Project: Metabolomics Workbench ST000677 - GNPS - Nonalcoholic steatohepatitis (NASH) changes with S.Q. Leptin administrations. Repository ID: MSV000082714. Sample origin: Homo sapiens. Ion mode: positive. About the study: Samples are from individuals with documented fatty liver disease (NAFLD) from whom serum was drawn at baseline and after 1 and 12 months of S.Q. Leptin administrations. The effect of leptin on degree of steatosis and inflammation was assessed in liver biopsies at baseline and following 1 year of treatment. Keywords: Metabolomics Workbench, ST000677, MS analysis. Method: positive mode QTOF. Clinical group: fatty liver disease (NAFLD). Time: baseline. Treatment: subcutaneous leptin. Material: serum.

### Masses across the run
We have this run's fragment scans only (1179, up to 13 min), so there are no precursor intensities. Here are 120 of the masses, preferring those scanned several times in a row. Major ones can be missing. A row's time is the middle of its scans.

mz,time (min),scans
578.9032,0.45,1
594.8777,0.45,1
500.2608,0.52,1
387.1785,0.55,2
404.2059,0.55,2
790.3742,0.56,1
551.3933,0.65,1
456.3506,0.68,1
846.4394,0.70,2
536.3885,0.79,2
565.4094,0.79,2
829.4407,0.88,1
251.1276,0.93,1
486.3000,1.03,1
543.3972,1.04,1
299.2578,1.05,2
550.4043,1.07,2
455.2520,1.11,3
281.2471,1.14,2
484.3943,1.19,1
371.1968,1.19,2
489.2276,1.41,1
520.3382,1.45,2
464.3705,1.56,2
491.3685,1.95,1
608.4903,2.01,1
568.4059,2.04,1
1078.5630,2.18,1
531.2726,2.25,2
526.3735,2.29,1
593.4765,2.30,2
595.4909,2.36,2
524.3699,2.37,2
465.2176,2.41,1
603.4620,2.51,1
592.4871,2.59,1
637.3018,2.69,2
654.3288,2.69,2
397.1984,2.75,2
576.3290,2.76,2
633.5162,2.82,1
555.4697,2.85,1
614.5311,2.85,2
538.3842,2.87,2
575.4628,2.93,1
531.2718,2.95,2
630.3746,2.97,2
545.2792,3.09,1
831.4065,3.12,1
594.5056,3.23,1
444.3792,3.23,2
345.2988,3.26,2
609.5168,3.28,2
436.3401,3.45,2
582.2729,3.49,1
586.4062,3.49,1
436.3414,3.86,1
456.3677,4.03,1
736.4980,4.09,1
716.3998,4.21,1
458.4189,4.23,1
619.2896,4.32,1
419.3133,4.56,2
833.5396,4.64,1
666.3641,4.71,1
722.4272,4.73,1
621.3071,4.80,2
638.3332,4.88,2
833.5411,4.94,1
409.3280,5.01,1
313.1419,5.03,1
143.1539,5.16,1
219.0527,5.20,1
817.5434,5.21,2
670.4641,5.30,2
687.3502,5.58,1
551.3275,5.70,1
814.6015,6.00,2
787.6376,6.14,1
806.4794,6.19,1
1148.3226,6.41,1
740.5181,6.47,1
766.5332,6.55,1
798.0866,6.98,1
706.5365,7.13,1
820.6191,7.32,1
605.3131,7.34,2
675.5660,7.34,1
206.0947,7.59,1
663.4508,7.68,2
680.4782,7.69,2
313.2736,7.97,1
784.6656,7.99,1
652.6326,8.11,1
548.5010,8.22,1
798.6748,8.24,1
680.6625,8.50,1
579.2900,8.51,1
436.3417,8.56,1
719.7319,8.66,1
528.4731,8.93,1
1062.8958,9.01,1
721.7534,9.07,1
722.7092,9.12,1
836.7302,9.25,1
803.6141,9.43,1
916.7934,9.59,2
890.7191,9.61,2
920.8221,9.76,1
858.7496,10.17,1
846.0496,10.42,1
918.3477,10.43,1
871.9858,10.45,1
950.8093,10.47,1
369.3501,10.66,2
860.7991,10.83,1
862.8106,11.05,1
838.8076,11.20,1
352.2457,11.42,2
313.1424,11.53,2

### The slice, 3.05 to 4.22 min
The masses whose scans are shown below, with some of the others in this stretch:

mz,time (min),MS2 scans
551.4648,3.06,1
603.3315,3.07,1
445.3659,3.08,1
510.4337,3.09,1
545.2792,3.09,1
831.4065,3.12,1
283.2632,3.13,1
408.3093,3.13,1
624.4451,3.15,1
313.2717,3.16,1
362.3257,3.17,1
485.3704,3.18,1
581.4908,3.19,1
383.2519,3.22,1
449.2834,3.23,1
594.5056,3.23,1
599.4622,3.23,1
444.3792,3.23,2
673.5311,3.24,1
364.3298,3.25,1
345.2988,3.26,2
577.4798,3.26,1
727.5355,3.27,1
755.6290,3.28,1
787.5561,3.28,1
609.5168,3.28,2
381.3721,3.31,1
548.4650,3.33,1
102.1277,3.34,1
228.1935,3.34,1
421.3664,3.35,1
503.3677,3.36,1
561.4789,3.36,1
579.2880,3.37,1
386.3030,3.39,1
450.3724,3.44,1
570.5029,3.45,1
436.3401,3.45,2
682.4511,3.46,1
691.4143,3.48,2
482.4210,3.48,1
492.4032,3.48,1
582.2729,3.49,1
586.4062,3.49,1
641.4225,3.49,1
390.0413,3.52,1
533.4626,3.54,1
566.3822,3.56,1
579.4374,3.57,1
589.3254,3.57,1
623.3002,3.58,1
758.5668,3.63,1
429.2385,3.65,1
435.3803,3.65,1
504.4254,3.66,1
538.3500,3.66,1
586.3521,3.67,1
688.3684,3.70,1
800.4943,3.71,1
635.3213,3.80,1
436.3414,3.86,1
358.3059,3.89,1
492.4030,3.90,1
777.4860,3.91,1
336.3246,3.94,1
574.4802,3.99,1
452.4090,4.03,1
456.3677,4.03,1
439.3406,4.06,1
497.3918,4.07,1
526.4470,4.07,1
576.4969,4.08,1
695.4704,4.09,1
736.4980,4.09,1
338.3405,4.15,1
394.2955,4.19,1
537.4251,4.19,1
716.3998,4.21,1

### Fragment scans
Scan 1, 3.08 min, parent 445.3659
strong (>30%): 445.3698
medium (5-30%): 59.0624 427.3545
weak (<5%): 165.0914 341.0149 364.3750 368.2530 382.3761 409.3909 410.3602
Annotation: Ion formula probably C29H49O3+. This spectrum alone may not be enough to confirm it.

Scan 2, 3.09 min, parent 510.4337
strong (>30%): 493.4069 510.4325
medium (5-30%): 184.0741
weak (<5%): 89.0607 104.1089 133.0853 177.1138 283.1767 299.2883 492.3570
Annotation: Likely formula C27H56O7 ([M+NH4]+, ion C27H60NO7+). Estimated probability 0.97. Likely class: Organooxygen compounds.
Structure candidates for C27H56O7 [M+NH4]+, most likely first: 0.51 CCCCCCCCCCCCCCCOCCOCCOCCOCCOCCOCCO; 0.49 none of these
Fragment ions: 510.4325: C27H60NO7+ (precursor); 493.4069: C27H57O7+ loss of NH3; 283.1767: C12H27O7+

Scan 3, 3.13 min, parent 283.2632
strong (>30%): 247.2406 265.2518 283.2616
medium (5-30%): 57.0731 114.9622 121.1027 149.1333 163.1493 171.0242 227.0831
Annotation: Composition C18H35O2+; not identified further. Estimated probability 0.98. Likely class: Fatty Acyls.
Fragment ions: 283.2616: C18H35O2+ (precursor); 265.2518: C18H33O+ loss of H2O; 247.2406: C18H31+ loss of 2 H2O; 149.1333: C11H17+

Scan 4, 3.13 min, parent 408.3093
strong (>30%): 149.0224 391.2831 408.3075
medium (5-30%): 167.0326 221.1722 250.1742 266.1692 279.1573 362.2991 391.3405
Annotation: Likely formula C24H38O4 ([M+NH4]+, ion C24H42NO4+). Estimated probability 0.86. Likely class: Benzene and substituted derivatives.
Fragment ions: 408.3075: C24H42NO4+ (precursor); 391.2831: C24H39O4+ loss of NH3; 279.1573: C16H23O4+; 167.0326: C8H7O4+; 149.0224: C8H5O3+

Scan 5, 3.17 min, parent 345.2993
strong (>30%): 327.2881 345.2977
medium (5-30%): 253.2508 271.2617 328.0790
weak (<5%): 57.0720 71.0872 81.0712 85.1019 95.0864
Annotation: Composition C20H41O4+; not identified further. Estimated probability 1.00. Likely class: Glycerolipids.
Fragment ions: 345.2977: C20H41O4+ (precursor); 327.2881: C20H39O3+ loss of H2O; 271.2617: C17H35O2+ loss of C3H6O2; 253.2508: C17H33O+ loss of C3H8O3; 95.0864: C7H11+

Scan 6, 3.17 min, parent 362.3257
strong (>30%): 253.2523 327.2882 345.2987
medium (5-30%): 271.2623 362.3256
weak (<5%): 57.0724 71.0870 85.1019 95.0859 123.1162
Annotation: Probably MG 17:0, C20H40O4, as [M+NH4]+. Estimated probability 0.83.
Fragment ions: 362.3256: C20H44NO4+ (precursor); 345.2987: C20H41O4+ loss of NH3; 327.2882: C20H39O3+ loss of H2O + NH3; 271.2623: C17H35O2+ loss of C3H9NO2; 253.2523: C17H33O+; 95.0859: C7H11+

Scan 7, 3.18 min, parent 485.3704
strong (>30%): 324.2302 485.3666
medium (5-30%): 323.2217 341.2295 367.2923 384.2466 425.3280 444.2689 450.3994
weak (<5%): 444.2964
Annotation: Ranked ion formulas (unconfirmed): C25H49N4O5+, score 0.20.

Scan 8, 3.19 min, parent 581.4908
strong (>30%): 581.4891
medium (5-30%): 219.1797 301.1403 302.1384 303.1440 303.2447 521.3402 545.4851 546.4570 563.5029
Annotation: Losses from the precursor: H2O + NH3 to 546.4570.

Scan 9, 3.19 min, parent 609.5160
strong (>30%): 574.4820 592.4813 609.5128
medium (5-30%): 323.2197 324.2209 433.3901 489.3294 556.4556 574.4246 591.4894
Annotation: Losses from the precursor: H2O + NH3 to 574.4820. Ranked ion formulas (unconfirmed): C36H69N2O5+, score 0.16.

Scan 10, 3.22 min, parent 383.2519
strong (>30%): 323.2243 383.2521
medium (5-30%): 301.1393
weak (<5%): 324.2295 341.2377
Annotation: Ion formula probably C20H40KO4+. Another ion of the same compound would help confirm this.

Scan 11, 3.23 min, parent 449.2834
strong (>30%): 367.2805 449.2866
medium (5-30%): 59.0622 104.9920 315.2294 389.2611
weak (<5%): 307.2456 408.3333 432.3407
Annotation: Ranked ion formulas (unconfirmed): C21H41N2O8+, score 0.19.

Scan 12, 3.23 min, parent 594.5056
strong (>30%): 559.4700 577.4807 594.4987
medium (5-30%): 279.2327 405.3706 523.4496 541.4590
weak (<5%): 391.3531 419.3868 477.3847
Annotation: Likely formula C36H64O5 ([M+NH4]+, ion C36H68NO5+). Estimated probability 0.88.
Fragment ions: 577.4807: C36H65O5+ loss of NH3; 559.4700: C36H63O4+ loss of H2O + NH3; 541.4590: C36H61O3+ loss of 2 H2O + NH3; 523.4496: C36H59O2+; 405.3706: C27H49O2+; 279.2327: C18H31O2+

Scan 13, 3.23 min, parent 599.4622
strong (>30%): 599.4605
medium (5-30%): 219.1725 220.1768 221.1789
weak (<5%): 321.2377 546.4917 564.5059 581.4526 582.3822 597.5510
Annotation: Comes out with scan 12, and the two masses fit one molecule, C36H64O5, as [M+NH4]+ there and [M+Na]+ here. The ion is then C36H64NaO5+.

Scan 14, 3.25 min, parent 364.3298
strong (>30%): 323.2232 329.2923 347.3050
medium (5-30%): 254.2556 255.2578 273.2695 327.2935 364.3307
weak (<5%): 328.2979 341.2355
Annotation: Losses from the precursor: NH3 to 347.3050, H2O + NH3 to 329.2923.

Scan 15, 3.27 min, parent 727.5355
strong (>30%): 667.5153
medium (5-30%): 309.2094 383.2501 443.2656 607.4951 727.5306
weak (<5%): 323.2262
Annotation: Losses from the precursor: C2H4O2 to 667.5153. Ranked ion formulas (unconfirmed): C40H76N2O7P+, score 0.15.

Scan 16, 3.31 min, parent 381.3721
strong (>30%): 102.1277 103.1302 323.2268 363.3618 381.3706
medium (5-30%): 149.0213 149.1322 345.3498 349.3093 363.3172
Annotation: Ion formula probably C25H49O2+.

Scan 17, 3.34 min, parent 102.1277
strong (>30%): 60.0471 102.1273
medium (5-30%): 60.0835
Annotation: Ion formula probably C6H16N+.

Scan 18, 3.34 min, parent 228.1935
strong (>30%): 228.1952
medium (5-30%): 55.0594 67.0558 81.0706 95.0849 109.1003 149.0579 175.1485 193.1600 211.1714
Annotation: Composition C13H26NO2+; not identified further. Estimated probability 1.00.
Fragment ions: 228.1952: C13H26NO2+ (precursor); 193.1600: C13H21O+ loss of H2O + NH3; 175.1485: C13H19+ loss of 2 H2O + NH3; 109.1003: C8H13+; 95.0849: C7H11+; 81.0706: C6H9+

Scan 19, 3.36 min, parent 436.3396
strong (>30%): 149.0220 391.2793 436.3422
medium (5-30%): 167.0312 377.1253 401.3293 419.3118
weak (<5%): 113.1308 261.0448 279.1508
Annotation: Composition C26H46NO4+; not identified further. This scan alone may not settle the call.

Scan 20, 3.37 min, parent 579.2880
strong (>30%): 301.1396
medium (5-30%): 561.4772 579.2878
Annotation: Ion formula probably C32H44NaO8+. Estimated probability 0.53.
Fragment ions: 579.2878: C32H44NaO8+ (precursor); 301.1396: C16H22NaO4+

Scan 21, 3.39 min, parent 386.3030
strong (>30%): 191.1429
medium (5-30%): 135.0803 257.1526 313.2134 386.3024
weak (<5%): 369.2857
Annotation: Tentatively 2,2'-Methylenebis(6-tert-butyl-4-ethylphenol), CCc1cc(Cc2cc(CC)cc(C(C)(C)C)c2O)c(O)c(C(C)(C)C)c1 (C25H36O2, [M+NH4]+). Estimated probability 0.60. Likely class: Benzene and substituted derivatives.
Structure candidates for C25H36O2 [M+NH4]+, most likely first: 0.60 2,2'-Methylenebis(6-tert-butyl-4-ethylphenol), CCc1cc(Cc2cc(CC)cc(C(C)(C)C)c2O)c(O)c(C(C)(C)C)c1; 0.17 Cc1cc(C(C)(C)C)c(O)c(C)c1Cc1c(C)cc(C(C)(C)C)c(O)c1C; 0.23 none of these
Fragment ions: 386.3024: C25H40NO2+ (precursor); 313.2134: C21H29O2+ loss of C4H11N; 257.1526: C17H21O2+; 191.1429: C13H19O+; 135.0803: C9H11O+

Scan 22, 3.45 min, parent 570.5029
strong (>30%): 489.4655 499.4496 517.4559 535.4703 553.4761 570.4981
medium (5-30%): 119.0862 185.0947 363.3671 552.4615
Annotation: Losses from the precursor: NH3 to 553.4761, H2O + NH3 to 535.4703. Low-mass fragments fit 119.0862 C9H11+.

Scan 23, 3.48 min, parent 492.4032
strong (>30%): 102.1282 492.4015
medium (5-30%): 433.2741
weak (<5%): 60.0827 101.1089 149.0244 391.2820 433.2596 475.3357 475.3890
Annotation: Ion formula probably C30H54NO4+. This scan alone may not settle the call. Estimated probability 0.73.
Fragment ions: 492.4015: C30H54NO4+ (precursor); 102.1282: C6H16N+

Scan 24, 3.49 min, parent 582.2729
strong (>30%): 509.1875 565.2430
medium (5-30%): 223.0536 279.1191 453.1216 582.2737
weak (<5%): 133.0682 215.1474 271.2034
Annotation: Ion formula probably C29H46NO7P2+. Estimated probability 0.59.
Fragment ions: 582.2737: C29H46NO7P2+ (precursor); 565.2430: C29H43O7P2+ loss of NH3; 509.1875: C25H35O7P2+ loss of C4H11N; 453.1216: C21H27O7P2+

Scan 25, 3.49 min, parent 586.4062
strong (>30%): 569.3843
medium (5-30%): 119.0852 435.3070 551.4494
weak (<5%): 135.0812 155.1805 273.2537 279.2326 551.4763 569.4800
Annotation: Losses from the precursor: NH3 to 569.3843. Low-mass fragments fit 119.0852 C9H11+. Ranked ion formulas (unconfirmed): C35H56NO6+, score 0.40.

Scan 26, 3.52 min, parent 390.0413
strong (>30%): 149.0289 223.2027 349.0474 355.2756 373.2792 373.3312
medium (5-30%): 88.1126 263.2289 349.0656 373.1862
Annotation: Low-mass fragments fit 88.1126 C5H14N+.

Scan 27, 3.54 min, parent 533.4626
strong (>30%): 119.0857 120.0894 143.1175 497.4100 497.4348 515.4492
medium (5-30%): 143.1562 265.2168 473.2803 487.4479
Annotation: Low-mass fragments fit 119.0857 C9H11+.

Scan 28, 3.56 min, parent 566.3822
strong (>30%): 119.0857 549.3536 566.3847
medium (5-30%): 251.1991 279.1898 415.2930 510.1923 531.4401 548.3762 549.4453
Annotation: Losses from the precursor: H2O to 548.3762. Low-mass fragments fit 119.0857 C9H11+.

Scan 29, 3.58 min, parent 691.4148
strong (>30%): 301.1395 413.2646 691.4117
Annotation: Composition C40H60NaO8+; not identified further. This scan alone may not settle the call. Estimated probability 0.93.
Fragment ions: 691.4117: C40H60NaO8+ (precursor); 413.2646: C24H38NaO4+; 301.1395: C16H22NaO4+

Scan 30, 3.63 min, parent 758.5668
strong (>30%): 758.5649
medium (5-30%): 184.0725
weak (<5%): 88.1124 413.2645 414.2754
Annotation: Likely formula C42H80NO8P ([M+H]+, ion C42H81NO8P+). Estimated probability 0.96. Likely class: Glycerophospholipids.
Fragment ions: 758.5649: C42H81NO8P+ (precursor); 414.2754: C22H41NO4P+; 413.2645: C19H42O7P+; 184.0725: C5H15NO4P+; 88.1124: C5H14N+

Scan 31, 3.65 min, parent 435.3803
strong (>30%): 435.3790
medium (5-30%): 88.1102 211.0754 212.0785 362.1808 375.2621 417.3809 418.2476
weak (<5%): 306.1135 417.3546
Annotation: Ion formula probably C26H52NaO3+. Another ion of the same compound would help confirm this.

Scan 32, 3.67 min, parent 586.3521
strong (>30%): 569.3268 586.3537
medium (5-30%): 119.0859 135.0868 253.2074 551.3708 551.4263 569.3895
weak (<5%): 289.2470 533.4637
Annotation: Losses from the precursor: NH3 to 569.3268. Low-mass fragments fit 119.0859 C9H11+.

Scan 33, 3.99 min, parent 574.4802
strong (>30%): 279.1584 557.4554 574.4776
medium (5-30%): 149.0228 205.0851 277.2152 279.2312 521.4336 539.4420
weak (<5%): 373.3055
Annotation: Ion formula probably C36H64NO4+. Estimated probability 0.65.
Fragment ions: 574.4776: C36H64NO4+ (precursor); 557.4554: C36H61O4+ loss of NH3; 539.4420: C36H59O3+ loss of H2O + NH3; 521.4336: C36H57O2+ loss of 2 H2O + NH3; 279.2312: C18H31O2+; 279.1584: C16H23O4+; 277.2152: C18H29O2+; 205.0851: C12H13O3+; 149.0228: C8H5O3+

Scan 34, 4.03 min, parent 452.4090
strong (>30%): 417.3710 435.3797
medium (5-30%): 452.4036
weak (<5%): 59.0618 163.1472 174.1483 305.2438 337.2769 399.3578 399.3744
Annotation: Ion formula probably C28H54NO3+. Estimated probability 0.77.
Fragment ions: 435.3797: C28H51O3+ loss of NH3; 417.3710: C28H49O2+ loss of H2O + NH3; 174.1483: C9H20NO2+

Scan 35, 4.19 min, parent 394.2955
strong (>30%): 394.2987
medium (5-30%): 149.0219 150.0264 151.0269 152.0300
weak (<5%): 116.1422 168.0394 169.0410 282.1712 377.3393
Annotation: Low-mass fragments fit 168.0394 C6H6N3O3+, 116.1422 C7H18N+.

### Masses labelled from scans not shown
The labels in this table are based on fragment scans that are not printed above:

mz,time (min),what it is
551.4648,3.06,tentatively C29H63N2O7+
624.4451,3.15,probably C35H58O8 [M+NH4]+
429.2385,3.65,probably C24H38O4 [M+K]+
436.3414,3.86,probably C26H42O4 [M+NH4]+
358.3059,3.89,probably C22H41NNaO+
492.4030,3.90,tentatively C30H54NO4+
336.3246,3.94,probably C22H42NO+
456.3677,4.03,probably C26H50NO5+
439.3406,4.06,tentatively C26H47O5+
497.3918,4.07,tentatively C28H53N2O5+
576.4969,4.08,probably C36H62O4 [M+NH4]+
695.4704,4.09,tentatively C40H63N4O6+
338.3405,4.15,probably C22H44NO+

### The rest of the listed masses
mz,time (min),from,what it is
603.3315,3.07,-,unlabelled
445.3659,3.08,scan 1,tentatively C29H49O3+
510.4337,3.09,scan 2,probably C27H56O7 [M+NH4]+
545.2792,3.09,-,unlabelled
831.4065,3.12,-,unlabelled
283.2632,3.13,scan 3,C18H35O2+
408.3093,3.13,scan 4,probably C24H38O4 [M+NH4]+
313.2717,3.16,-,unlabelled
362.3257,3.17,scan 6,"likely MG 17:0, C20H40O4 [M+NH4]+"
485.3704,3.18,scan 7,unlabelled
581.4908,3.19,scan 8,unlabelled
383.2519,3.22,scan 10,tentatively C20H40KO4+
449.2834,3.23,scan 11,unlabelled
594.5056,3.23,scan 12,probably C36H64O5 [M+NH4]+
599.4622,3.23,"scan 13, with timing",probably [M+Na]+ of the molecule that gives 594.5056 (C36H64O5)
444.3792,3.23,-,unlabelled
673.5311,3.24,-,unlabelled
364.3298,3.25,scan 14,unlabelled
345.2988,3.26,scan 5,C20H41O4+
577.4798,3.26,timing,probably [M+H]+ of the molecule that gives 594.5056 (C36H64O5)
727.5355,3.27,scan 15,unlabelled
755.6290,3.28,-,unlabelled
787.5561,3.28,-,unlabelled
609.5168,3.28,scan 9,unlabelled
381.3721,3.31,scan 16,tentatively C25H49O2+
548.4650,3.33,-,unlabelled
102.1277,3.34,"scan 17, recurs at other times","tentatively C6H16N+ (perhaps background, or a peak's tail)"
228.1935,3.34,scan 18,C13H26NO2+
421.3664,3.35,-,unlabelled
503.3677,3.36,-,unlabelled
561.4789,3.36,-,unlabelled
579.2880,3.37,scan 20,tentatively C32H44NaO8+
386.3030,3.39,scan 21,"tentatively 2,2'-Methylenebis(6-tert-butyl-4-ethylphenol), C25H36O2 [M+NH4]+, usually a lab contaminant"
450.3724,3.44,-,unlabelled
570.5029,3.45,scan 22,unlabelled
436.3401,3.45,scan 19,probably C26H46NO4+
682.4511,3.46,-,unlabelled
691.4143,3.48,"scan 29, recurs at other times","probably C40H60NaO8+ (perhaps background, or a peak's tail)"
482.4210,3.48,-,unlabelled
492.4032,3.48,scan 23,tentatively C30H54NO4+
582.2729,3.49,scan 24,tentatively C29H46NO7P2+
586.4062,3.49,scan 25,unlabelled
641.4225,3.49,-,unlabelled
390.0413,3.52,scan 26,unlabelled
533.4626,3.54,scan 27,unlabelled
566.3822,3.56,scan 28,unlabelled
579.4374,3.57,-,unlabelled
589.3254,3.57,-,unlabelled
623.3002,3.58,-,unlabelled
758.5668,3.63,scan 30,probably C42H80NO8P [M+H]+
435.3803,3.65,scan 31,tentatively C26H52NaO3+
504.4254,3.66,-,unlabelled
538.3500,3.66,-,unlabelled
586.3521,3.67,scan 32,unlabelled
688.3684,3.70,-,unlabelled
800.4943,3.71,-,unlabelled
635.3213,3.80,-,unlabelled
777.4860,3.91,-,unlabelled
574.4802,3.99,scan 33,tentatively C36H64NO4+
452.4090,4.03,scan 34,tentatively C28H54NO3+
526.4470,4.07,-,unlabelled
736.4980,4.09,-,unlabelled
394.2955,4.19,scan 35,unlabelled
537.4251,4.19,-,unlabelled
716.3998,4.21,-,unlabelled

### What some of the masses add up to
- At 3.23 min, 3 masses probably come from one molecule, C36H64O5: 594.5056 [M+NH4]+, 577.4798 [M+H]+ and 599.4622 [M+Na]+.